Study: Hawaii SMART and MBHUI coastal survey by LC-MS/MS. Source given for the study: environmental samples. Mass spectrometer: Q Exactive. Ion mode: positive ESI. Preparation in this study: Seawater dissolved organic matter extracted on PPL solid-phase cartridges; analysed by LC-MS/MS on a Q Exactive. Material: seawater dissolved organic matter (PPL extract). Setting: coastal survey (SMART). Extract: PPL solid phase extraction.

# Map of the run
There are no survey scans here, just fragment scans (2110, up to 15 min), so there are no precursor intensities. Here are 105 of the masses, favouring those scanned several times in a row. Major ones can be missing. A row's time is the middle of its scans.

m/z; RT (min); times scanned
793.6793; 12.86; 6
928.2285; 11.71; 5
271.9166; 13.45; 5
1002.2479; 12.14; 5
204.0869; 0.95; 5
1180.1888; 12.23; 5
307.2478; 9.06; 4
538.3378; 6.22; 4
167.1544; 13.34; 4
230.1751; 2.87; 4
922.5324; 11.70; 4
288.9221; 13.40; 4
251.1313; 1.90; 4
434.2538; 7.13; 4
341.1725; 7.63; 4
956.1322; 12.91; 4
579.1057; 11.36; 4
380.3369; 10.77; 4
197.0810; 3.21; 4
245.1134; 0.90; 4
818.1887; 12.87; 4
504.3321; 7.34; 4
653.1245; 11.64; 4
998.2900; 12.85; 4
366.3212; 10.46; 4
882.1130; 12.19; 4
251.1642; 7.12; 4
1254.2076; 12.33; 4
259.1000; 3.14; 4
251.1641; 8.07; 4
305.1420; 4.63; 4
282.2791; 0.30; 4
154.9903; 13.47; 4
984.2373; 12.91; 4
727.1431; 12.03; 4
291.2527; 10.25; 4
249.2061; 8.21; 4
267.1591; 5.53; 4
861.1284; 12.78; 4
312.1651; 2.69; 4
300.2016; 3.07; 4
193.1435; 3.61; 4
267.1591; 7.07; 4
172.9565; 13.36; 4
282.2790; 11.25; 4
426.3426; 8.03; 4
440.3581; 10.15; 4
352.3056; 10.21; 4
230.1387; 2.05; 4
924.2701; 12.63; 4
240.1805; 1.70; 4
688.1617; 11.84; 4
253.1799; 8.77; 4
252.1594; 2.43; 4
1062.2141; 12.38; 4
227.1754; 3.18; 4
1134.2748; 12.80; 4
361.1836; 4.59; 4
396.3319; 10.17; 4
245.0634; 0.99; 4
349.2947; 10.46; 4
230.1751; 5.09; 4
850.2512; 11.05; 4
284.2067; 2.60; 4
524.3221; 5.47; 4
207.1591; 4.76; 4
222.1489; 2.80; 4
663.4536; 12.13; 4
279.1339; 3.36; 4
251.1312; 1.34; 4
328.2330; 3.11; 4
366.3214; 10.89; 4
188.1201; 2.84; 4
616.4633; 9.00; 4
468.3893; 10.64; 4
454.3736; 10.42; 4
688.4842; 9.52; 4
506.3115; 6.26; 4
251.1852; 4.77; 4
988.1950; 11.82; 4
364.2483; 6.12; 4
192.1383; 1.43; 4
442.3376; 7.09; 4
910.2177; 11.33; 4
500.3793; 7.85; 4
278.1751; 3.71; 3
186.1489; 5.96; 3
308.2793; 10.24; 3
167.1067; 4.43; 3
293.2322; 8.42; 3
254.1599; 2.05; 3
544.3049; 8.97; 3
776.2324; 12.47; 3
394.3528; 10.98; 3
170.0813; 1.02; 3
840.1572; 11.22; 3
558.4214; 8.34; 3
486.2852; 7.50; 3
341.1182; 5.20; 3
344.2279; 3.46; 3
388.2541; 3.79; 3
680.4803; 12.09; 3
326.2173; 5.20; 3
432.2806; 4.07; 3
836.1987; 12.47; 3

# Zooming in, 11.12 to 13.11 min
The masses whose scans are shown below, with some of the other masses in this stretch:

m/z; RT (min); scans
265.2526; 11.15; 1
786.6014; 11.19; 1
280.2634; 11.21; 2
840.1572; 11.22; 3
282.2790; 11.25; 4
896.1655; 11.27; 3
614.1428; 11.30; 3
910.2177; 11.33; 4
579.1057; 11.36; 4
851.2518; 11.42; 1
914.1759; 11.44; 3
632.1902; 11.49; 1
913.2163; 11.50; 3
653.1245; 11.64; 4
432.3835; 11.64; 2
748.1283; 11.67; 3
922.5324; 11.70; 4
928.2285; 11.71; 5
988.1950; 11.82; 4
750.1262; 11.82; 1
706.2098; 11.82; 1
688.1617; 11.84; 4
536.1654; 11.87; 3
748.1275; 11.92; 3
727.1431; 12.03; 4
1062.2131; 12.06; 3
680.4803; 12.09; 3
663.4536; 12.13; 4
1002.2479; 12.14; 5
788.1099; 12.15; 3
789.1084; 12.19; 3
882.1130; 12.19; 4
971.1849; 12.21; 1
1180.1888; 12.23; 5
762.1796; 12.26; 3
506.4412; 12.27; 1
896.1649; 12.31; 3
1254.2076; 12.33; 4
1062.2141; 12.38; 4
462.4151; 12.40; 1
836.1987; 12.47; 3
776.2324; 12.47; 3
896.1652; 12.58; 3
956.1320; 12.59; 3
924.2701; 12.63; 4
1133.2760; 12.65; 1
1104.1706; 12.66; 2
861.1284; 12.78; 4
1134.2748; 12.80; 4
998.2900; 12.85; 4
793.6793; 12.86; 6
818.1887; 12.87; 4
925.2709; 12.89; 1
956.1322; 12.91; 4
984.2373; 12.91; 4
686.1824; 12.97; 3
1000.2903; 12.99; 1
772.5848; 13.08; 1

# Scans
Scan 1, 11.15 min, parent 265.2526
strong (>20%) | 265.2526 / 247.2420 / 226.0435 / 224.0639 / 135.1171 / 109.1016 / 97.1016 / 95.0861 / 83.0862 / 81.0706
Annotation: The ion is C18H33O+.
Peaks:
  265.2526 C18H33O+ precursor
  247.2420 C18H31+
  135.1171 C10H15+
  109.1016 C8H13+
  97.1016 C7H13+
  95.0861 C7H11+
  83.0862 C6H11+
  81.0706 C6H9+

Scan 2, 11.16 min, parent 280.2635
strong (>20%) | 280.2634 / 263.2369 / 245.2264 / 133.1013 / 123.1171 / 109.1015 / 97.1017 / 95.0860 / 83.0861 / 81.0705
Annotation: The ion is C18H34NO+.
Peaks:
  280.2634 C18H34NO+ precursor
  263.2369 C18H31O+
  245.2264 C18H29+
  133.1013 C10H13+
  123.1171 C9H15+
  109.1015 C8H13+
  97.1017 C7H13+
  95.0860 C7H11+
  83.0861 C6H11+
  81.0705 C6H9+

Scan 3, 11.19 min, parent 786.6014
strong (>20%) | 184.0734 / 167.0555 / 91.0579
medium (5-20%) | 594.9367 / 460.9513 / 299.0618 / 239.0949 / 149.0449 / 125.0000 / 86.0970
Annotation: PC 36:2, C44H84NO8P, [M+H]+; phosphatidylcholine by its class-specific fragments.
Peaks:
  239.0949 C15H13NO2+•
  184.0734 C5H15NO4P+
  149.0449 C5H9O5+
  125.0000 C2H6O4P+
  86.0970 C5H12N+

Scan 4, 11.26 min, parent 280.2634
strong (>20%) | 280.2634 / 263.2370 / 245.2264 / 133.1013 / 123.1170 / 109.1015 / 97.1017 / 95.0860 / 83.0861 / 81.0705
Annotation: The ion is C18H34NO+. Likely class: Fatty Acyls.
Peaks:
  280.2634 C18H34NO+ precursor
  263.2370 C18H31O+
  245.2264 C18H29+
  133.1013 C10H13+
  123.1170 C9H15+
  109.1015 C8H13+
  97.1017 C7H13+
  95.0860 C7H11+
  83.0861 C6H11+
  81.0705 C6H9+

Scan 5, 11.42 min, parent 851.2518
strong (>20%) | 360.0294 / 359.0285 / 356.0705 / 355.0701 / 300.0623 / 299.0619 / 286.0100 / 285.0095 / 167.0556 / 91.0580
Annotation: Likely siloxane background ion.

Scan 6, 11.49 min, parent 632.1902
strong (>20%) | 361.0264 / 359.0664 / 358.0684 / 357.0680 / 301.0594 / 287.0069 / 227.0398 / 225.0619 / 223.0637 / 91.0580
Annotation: Unassigned.

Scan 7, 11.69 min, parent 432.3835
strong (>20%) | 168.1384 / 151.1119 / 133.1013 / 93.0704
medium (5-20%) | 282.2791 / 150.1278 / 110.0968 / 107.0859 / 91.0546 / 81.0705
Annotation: Likely formula C28H49NO2 ([M+H]+, ion C28H50NO2+).
Peaks:
  282.2791 C18H36NO+
  168.1384 C10H18NO+
  151.1119 C10H15O+
  150.1278 C10H16N+
  133.1013 C10H13+
  110.0968 C7H12N+
  107.0859 C8H11+
  93.0704 C7H9+
  91.0546 C7H7+
  81.0705 C6H9+

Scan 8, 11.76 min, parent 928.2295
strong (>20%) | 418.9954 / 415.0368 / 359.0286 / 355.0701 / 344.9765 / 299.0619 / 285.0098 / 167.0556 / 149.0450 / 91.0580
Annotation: Likely siloxane background ion.

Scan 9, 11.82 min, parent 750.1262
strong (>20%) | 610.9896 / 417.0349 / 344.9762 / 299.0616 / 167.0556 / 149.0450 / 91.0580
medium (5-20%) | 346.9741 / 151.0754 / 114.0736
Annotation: Fragments with one fitting formula: 149.0450 C5H9O5+.

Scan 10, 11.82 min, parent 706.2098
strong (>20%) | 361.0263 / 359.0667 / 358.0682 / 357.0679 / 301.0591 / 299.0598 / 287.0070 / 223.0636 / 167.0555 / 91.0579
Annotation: No annotation.

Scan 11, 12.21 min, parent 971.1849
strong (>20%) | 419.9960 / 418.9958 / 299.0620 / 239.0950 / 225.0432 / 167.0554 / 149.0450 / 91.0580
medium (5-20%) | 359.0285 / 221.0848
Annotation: Fragments with one fitting formula: 149.0450 C5H9O5+.

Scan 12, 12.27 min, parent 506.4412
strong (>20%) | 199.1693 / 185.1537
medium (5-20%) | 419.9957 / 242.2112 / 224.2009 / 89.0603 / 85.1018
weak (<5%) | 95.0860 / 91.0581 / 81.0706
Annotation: Likely formula C28H56O6 ([M+NH4]+, ion C28H60NO6+).
Peaks:
  242.2112 C14H28NO2+
  224.2009 C14H26NO+
  199.1693 C12H23O2+
  185.1537 C11H21O2+
  85.1018 C6H13+
Ranked candidates for C28H56O6 [M+NH4]+:
  CCCCCCCCCCCOCCOCCOCCOCCOC(=O)CCCCCCCC (in silico): 0.19
  not listed: 0.81

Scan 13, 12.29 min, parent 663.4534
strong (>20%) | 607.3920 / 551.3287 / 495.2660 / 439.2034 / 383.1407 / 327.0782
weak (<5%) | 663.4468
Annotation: [M+H]+ of Tris(2,4-di-tert-butylphenyl)phosphate (C42H63O4P); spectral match. CC(C)(C)c1ccc(OP(=O)(Oc2ccc(C(C)(C)C)cc2C(C)(C)C)Oc2ccc(C(C)(C)C)cc2C(C)(C)C)c(C(C)(C)C)c1.
Peaks:
  607.3920 C38H56O4P+
  551.3287 C34H48O4P+
  495.2660 C30H40O4P+
  439.2034 C26H32O4P+
  383.1407 C22H24O4P+

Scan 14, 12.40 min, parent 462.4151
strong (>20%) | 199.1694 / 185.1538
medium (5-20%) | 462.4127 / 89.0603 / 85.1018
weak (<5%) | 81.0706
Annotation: Likely formula C26H52O5 ([M+NH4]+, ion C26H56NO5+).
Peaks:
  462.4127 C26H56NO5+ precursor
  199.1694 C12H23O2+
  185.1538 C11H21O2+
  85.1018 C6H13+
Ranked candidates for C26H52O5 [M+NH4]+:
  CCCCCCCCCCCOCCOCCOCCOC(=O)CCCCCCCC (in silico): 0.20
  not listed: 0.80

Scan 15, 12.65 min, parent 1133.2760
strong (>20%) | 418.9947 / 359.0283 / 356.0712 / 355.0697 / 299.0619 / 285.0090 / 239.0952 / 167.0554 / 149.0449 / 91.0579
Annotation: Likely siloxane background ion.

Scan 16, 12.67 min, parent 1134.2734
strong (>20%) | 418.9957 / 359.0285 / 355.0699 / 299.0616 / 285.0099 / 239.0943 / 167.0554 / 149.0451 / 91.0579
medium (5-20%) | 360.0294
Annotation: Likely siloxane background ion.

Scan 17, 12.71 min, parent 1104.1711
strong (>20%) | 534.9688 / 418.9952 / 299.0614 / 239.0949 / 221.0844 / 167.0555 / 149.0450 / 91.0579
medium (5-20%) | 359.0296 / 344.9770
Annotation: Likely siloxane background ion.

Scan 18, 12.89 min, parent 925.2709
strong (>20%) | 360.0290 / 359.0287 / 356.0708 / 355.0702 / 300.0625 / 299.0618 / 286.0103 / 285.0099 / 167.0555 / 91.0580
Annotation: Likely siloxane background ion.

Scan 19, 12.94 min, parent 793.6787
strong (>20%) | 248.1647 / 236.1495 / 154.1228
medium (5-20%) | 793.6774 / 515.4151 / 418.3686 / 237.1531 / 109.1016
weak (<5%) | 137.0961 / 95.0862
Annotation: Fragments with one fitting formula: 154.1228 C9H16NO+, 109.1016 C8H13+.

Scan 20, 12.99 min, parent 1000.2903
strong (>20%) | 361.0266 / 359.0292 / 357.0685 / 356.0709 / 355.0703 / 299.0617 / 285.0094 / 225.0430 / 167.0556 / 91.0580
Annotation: Likely siloxane background ion.

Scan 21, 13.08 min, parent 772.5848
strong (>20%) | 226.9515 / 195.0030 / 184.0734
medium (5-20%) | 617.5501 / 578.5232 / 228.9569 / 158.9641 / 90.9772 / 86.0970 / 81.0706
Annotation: Level 4: C43H83NO8P+.
Peaks:
  617.5501 C40H73O4+
  184.0734 C5H15NO4P+
  86.0970 C5H12N+
  81.0706 C6H9+

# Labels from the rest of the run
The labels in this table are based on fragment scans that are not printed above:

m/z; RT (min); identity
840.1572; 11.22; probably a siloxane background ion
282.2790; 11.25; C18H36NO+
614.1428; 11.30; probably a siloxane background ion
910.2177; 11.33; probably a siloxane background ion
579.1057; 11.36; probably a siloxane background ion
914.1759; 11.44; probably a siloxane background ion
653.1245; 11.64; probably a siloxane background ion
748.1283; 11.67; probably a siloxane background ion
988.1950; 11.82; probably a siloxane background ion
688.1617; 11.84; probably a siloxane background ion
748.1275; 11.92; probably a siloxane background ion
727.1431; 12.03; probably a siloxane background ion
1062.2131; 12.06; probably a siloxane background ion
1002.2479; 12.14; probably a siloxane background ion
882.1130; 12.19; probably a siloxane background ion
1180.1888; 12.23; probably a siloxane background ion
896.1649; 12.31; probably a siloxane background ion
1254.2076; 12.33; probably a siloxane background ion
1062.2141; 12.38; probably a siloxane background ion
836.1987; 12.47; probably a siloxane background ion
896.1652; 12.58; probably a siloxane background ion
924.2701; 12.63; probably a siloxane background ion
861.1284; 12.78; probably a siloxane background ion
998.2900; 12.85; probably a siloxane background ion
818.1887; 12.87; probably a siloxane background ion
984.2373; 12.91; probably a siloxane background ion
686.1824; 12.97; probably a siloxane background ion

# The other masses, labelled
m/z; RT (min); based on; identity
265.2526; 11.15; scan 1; C18H33O+
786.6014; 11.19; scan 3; PC 36:2, C44H84NO8P [M+H]+
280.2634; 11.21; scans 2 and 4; C18H34NO+
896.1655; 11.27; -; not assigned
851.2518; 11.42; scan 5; probably a siloxane background ion
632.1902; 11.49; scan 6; not assigned
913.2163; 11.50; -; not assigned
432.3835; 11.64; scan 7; probably C28H49NO2 [M+H]+
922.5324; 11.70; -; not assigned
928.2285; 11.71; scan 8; probably a siloxane background ion
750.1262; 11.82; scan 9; not assigned
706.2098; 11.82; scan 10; not assigned
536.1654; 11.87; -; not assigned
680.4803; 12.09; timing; probably [M+NH4]+ of the molecule that gives 663.4536 (putatively Tris(2,4-di-tert-butylphenyl)phosphate), usually a lab contaminant
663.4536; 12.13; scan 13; putatively Tris(2,4-di-tert-butylphenyl)phosphate, C42H63O4P [M+H]+, usually a lab contaminant
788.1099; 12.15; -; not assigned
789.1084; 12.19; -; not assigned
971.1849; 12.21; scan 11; not assigned
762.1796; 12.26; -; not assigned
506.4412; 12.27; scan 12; probably C28H56O6 [M+NH4]+
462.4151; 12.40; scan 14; probably C26H52O5 [M+NH4]+
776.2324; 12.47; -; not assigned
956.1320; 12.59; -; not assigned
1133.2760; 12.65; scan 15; probably a siloxane background ion
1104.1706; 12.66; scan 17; probably a siloxane background ion
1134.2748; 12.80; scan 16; probably a siloxane background ion
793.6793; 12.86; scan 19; not assigned
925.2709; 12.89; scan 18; probably a siloxane background ion
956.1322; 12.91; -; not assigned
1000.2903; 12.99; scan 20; probably a siloxane background ion
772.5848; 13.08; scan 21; C43H83NO8P+

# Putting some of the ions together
- At 12.13 min, 2 masses probably come from one molecule, putatively Tris(2,4-di-tert-butylphenyl)phosphate (C42H63O4P), usually a lab contaminant: 663.4536 [M+H]+ and 680.4803 [M+NH4]+.